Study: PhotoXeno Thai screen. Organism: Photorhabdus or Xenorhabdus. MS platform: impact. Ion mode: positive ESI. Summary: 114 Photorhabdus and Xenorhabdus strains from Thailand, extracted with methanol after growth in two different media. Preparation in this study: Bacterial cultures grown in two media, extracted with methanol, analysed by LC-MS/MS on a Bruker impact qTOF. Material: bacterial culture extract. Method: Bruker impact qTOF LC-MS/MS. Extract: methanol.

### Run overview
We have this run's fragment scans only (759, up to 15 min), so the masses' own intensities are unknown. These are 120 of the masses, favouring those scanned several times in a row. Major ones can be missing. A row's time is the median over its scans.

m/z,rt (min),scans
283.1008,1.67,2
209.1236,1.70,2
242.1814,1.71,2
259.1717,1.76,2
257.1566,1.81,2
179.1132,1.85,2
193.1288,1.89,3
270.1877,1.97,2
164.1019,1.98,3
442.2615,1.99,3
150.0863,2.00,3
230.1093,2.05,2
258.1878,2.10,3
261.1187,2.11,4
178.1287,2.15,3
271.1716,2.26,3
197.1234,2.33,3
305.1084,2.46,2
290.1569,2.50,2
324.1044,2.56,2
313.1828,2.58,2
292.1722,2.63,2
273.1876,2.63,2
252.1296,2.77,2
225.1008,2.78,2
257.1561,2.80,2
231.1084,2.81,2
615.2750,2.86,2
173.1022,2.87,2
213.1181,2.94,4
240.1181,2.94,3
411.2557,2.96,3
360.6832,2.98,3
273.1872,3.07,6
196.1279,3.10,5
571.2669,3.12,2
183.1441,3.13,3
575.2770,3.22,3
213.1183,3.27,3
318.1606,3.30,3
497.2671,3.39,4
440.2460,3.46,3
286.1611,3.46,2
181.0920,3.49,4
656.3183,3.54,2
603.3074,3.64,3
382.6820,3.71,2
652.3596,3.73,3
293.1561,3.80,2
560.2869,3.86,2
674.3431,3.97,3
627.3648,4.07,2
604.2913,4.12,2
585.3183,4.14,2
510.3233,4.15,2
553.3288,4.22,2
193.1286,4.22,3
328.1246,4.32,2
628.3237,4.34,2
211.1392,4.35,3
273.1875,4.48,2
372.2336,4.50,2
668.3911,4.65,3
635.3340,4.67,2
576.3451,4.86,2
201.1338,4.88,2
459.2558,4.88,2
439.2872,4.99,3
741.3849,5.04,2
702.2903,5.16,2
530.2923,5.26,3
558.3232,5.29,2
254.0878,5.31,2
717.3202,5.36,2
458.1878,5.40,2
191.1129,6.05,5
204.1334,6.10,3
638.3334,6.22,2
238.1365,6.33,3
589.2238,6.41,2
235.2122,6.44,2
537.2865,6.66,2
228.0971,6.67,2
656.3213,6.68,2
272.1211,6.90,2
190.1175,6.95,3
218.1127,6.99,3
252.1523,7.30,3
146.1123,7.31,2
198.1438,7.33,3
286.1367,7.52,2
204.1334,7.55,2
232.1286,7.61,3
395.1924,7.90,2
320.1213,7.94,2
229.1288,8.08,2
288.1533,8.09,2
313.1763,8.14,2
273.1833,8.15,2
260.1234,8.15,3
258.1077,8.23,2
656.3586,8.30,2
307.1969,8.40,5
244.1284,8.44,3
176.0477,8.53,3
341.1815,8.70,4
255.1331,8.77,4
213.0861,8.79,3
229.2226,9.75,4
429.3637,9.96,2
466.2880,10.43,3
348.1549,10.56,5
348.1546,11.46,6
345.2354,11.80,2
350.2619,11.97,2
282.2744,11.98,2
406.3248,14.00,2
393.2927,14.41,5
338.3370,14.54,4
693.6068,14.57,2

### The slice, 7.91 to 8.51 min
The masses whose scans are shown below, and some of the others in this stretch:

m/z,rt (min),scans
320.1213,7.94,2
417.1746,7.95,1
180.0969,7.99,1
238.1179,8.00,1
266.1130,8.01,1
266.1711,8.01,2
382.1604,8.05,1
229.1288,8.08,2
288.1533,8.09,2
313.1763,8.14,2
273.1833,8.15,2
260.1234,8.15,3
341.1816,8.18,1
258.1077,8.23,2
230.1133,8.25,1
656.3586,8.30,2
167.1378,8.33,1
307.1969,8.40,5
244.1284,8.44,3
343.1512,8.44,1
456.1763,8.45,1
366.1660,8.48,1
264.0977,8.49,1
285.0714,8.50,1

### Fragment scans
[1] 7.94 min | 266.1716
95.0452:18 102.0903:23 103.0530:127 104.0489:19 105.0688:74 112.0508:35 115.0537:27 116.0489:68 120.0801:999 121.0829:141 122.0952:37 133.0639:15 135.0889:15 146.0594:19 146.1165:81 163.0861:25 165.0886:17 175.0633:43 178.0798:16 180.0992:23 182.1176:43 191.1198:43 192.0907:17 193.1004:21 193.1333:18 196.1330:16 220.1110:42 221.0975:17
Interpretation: C15H24NO3+; most likely C15H23NO3 as [M+H]+. No structure assigned.
Peak assignments:
  103.0530: C8H7+
  105.0688: C8H9+
  116.0489: C8H6N+
  146.1165: C7H16NO2+
  182.1176: C10H16NO2+ loss of C5H8O

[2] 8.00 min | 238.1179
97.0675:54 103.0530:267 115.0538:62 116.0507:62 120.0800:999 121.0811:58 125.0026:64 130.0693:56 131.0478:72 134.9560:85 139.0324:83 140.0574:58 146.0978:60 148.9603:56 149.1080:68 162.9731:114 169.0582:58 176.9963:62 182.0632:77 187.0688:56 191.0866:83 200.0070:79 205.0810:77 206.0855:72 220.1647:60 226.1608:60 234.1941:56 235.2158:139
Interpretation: Best ion formula, uncertain: C14H17NNaO+. Another ion of the same compound would help confirm this.
Peak assignments:
  115.0538: C9H7+
  116.0507: C8H6N+

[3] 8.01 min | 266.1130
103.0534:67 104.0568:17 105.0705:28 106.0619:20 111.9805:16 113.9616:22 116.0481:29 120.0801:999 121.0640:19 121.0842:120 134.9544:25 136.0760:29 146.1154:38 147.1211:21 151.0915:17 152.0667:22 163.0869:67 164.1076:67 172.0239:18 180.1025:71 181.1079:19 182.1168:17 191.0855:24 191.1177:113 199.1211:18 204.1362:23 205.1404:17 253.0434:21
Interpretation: Formula candidates: C12H16N3O4+, score 0.25. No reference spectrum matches.

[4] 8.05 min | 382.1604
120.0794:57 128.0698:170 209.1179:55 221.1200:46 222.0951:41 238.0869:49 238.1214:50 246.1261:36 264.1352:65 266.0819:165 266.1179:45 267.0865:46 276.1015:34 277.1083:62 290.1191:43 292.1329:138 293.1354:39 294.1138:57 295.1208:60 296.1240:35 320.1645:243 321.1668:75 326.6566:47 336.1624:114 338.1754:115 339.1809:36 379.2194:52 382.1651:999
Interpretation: Formula candidates: C22H24NO5+, score 0.36. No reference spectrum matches.

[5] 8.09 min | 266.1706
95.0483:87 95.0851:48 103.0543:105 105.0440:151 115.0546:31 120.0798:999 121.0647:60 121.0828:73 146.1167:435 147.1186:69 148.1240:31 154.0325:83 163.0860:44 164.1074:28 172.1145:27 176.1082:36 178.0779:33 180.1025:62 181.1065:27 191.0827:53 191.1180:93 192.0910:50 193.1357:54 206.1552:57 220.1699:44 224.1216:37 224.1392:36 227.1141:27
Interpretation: Best ion formula, uncertain: C15H24NO3+. This scan alone may not settle the call.
Peak assignments:
  95.0483: C6H7O+
  95.0851: C7H11+
  103.0543: C8H7+
  121.0647: C8H9O+
  146.1167: C7H16NO2+
  180.1025: C10H14NO2+ loss of C5H10O
  220.1699: C14H22NO+ loss of CH2O2

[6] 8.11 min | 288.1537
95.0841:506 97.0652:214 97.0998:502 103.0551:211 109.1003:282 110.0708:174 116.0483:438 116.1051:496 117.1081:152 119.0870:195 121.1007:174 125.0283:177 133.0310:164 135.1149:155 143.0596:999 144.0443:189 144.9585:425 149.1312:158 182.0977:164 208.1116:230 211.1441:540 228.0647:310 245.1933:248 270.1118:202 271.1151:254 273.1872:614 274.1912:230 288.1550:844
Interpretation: Comes out with scan 1, and together they fit one molecule, C15H23NO3, as [M+H]+ there and [M+Na]+ here. Without that clue: Fragments with one fitting formula: 97.0998 C7H13+. No confident formula. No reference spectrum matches.

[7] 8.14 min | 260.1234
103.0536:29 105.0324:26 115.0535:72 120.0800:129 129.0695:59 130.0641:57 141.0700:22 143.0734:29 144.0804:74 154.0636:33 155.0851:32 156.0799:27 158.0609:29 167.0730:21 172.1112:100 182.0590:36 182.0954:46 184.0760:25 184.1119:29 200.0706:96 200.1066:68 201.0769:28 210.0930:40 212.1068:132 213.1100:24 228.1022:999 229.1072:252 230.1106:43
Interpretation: Formula candidates: C15H18NO3+, score 0.32. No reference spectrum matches.

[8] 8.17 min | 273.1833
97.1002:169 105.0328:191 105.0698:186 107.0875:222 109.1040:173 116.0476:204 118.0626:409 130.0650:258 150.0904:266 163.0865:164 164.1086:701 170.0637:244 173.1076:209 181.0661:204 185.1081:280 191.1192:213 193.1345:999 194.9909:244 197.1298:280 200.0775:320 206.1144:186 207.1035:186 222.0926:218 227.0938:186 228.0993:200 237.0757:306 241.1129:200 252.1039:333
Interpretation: Best ion formula, uncertain: C18H25O2+. Another ion of the same compound would help confirm this. Much of the strong signal is not assigned to this ion.

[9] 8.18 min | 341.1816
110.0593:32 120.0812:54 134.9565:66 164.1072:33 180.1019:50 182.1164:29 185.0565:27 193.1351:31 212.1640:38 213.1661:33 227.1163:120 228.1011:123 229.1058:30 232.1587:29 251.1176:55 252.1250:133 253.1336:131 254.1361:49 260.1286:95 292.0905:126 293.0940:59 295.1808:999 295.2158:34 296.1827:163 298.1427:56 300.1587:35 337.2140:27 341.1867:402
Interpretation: Best ion formula, uncertain: C20H25N2O3+.
Peak assignments:
  180.1019: C10H14NO2+
  227.1163: C14H15N2O+
  228.1011: C14H14NO2+
  251.1176: C16H15N2O+ loss of C4H10O2
  253.1336: C16H17N2O+ loss of C4H8O2
  260.1286: C15H18NO3+ loss of C5H7N
  295.1808: C19H23N2O+ loss of CH2O2
  298.1427: C18H20NO3+ loss of C2H5N
  341.1867: C20H25N2O3+ (precursor)

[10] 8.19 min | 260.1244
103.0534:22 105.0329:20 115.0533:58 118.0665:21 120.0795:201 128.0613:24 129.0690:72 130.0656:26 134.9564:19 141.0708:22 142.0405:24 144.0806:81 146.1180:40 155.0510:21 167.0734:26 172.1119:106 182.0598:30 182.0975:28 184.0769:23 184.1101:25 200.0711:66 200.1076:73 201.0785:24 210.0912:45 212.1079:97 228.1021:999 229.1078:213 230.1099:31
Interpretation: Formula candidates: C15H18NO3+, score 0.47. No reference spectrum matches.

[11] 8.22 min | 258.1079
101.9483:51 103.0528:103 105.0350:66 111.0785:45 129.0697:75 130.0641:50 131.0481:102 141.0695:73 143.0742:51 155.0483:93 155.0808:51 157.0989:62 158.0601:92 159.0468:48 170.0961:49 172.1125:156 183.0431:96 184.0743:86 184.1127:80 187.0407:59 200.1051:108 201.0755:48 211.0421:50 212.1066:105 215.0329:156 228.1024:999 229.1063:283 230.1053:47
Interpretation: Formula candidates: C15H16NO3+, score 0.39. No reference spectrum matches.

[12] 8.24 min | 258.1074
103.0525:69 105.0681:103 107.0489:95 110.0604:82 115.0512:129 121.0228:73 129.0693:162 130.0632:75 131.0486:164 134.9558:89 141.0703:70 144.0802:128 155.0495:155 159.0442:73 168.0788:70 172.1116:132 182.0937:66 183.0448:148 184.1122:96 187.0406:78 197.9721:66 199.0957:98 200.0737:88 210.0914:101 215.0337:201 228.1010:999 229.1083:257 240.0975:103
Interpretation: Mass differences fit H2O to 240.0975. Formula candidates: C10H21KNO4+, score 0.09. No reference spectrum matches.

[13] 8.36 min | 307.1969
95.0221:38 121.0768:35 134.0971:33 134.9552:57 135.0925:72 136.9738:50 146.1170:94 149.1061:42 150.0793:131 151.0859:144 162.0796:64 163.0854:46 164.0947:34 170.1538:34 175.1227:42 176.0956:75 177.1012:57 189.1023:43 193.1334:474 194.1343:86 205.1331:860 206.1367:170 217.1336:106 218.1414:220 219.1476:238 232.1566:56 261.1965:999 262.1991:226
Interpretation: Formula candidates: C17H27N2O3+, score 0.42. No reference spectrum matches.

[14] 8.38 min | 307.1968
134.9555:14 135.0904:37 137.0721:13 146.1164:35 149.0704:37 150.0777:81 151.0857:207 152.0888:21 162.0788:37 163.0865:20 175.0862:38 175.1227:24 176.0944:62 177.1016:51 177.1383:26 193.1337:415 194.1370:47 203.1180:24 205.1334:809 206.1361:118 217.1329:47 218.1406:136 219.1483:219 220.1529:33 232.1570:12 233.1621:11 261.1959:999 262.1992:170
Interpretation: Formula candidates: C17H27N2O3+, score 0.09. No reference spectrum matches.

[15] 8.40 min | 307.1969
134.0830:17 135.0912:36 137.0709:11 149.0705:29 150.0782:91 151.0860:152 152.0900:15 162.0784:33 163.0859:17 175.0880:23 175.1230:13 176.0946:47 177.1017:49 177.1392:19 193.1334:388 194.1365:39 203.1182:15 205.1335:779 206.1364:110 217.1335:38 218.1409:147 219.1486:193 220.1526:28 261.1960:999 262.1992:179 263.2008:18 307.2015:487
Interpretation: Formula candidates: C17H27N2O3+, score 0.11. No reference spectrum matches.

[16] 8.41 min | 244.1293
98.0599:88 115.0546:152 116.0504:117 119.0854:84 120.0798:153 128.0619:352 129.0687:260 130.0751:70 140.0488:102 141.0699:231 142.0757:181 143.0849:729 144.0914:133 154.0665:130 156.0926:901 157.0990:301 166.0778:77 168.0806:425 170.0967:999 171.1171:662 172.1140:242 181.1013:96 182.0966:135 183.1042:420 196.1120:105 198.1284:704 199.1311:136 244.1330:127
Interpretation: C15H18NO2+; most likely C15H17NO2 as [M+H]+. No structure assigned.
Peak assignments:
  98.0599: C5H8NO+
  115.0546: C9H7+
  116.0504: C8H6N+
  119.0854: C9H11+
  129.0687: C10H9+
  140.0488: C10H6N+
  141.0699: C11H9+
  143.0849: C11H11+
  157.0990: C12H13+ loss of C3H5NO2
  168.0806: C12H10N+ loss of C3H8O2
  170.0967: C12H12N+ loss of C3H6O2
  171.1171: C13H15+ loss of C2H3NO2
  181.1013: C14H13+ loss of CH5NO2
  182.0966: C13H12N+ loss of C2H6O2
  196.1120: C14H14N+ loss of CH4O2
  198.1284: C14H16N+ loss of CH2O2
  244.1330: C15H18NO2+ (precursor)

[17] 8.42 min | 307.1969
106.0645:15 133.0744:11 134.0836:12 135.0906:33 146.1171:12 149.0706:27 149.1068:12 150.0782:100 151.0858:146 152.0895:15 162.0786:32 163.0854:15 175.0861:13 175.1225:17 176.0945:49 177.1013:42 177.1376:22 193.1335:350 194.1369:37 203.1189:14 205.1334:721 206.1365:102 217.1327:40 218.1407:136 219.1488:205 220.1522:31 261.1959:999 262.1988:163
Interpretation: Formula candidates: C17H27N2O3+, score 0.08. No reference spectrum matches.

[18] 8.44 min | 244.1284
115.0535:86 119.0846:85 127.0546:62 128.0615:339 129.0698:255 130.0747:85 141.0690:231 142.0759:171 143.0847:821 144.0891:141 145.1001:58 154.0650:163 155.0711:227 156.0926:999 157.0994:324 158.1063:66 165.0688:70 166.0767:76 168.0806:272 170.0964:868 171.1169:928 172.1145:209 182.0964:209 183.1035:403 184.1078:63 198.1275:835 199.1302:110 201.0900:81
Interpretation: C15H18NO2+; most likely C15H17NO2 as [M+H]+. No structure assigned.
Peak assignments:
  115.0535: C9H7+
  119.0846: C9H11+
  127.0546: C10H7+
  129.0698: C10H9+
  141.0690: C11H9+
  143.0847: C11H11+
  145.1001: C11H13+ loss of C4H5NO2
  154.0650: C11H8N+ loss of C4H10O2
  157.0994: C12H13+ loss of C3H5NO2
  165.0688: C13H9+
  168.0806: C12H10N+ loss of C3H8O2
  170.0964: C12H12N+ loss of C3H6O2
  171.1169: C13H15+ loss of C2H3NO2
  182.0964: C13H12N+ loss of C2H6O2
  198.1275: C14H16N+ loss of CH2O2
  201.0900: C13H13O2+ loss of C2H5N

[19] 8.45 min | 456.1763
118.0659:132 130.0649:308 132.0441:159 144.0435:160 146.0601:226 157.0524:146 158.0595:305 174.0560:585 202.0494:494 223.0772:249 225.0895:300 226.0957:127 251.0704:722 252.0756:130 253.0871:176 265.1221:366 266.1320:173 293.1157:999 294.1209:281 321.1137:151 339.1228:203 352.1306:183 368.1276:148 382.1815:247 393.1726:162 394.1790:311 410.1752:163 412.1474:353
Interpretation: Best ion formula, uncertain: C28H26NO5+.
Ranked candidates for C28H25NO5 [M+H]+:
  COC(=O)c1ccc(N2COc3c(cc4c(C)c(Cc5ccccc5)c(=O)oc4c3C)C2)cc1, p=10%
  Cc1c(Cc2ccccc2)c(=O)oc2c(C)c3c(cc12)CN(c1ccc2c(c1)OCCO2)CO3, p=7%
  CCC(Oc1c(-c2ccc(C)cc2)oc2ccccc2c1=O)C(=O)Nc1cccc(C(C)=O)c1, p=7%
  not listed, p=76%
Peak assignments:
  118.0659: C8H8N+
  130.0649: C9H8N+
  132.0441: C8H6NO+
  144.0435: C9H6NO+
  146.0601: C9H8NO+
  158.0595: C10H8NO+
  174.0560: C10H8NO2+
  202.0494: C11H8NO3+
  225.0895: C15H13O2+
  251.0704: C16H11O3+
  265.1221: C18H17O2+
  293.1157: C19H17O3+
  339.1228: C20H19O5+
  352.1306: C24H18NO2+
  368.1276: C24H18NO3+ loss of C4H8O2
  382.1815: C26H24NO2+ loss of C2H2O3
  394.1790: C27H24NO2+ loss of CH2O3
  410.1752: C27H24NO3+ loss of CH2O2
  412.1474: C26H22NO4+ loss of C2H4O

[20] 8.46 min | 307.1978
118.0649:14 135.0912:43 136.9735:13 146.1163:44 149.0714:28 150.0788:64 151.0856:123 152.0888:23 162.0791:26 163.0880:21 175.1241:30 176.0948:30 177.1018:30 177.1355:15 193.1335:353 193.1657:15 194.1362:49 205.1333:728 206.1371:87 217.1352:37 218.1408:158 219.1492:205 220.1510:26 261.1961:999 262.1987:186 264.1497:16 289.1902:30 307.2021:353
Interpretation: Formula candidates: C17H27N2O3+, score 0.70. Top candidate: [M+H]+ of C17H26N2O3. Assuming C17H27N2O3+: assigned ions: 261.1961 C16H25N2O+, 219.1492 C13H19N2O+, 205.1333 C12H17N2O+, 193.1335 C11H17N2O+, 151.0856 C8H11N2O+, 146.1163 C7H16NO2+, 135.0912 C8H11N2+. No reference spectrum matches.

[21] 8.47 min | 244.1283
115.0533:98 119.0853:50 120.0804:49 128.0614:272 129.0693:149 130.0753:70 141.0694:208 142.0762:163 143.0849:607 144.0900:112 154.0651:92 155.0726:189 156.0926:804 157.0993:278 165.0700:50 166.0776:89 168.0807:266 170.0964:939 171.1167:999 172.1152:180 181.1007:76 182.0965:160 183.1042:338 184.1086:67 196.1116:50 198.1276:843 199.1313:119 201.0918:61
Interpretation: C15H18NO2+; most likely C15H17NO2 as [M+H]+. No structure assigned.
Peak assignments:
  115.0533: C9H7+
  119.0853: C9H11+
  129.0693: C10H9+
  141.0694: C11H9+
  143.0849: C11H11+
  154.0651: C11H8N+ loss of C4H10O2
  157.0993: C12H13+ loss of C3H5NO2
  165.0700: C13H9+
  168.0807: C12H10N+ loss of C3H8O2
  170.0964: C12H12N+ loss of C3H6O2
  171.1167: C13H15+ loss of C2H3NO2
  181.1007: C14H13+ loss of CH5NO2
  182.0965: C13H12N+ loss of C2H6O2
  196.1116: C14H14N+ loss of CH4O2
  198.1276: C14H16N+ loss of CH2O2
  201.0918: C13H13O2+ loss of C2H5N

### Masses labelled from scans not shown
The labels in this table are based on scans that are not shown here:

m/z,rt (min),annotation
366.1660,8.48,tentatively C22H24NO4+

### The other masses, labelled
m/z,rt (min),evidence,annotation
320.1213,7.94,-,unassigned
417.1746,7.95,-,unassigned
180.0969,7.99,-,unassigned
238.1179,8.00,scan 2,tentatively C14H17NNaO+
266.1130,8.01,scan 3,unassigned
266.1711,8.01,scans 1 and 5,probably C15H23NO3 [M+H]+
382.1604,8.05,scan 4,unassigned
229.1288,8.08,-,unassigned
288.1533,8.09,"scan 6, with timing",probably [M+Na]+ of the molecule that gives 266.1711 (C15H23NO3)
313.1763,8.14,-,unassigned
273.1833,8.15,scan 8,tentatively C18H25O2+ (the spectrum may be mixed)
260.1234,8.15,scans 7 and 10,unassigned
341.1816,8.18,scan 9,tentatively C20H25N2O3+
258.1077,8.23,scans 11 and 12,unassigned
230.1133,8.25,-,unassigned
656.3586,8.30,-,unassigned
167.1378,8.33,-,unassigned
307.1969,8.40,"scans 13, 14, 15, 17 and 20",unassigned
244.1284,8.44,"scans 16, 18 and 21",probably C15H17NO2 [M+H]+
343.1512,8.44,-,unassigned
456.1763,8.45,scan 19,tentatively C28H26NO5+
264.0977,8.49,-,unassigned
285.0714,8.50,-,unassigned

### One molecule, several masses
- At 8.01 min, 2 masses probably come from one molecule, C15H23NO3: 266.1711 [M+H]+ and 288.1533 [M+Na]+.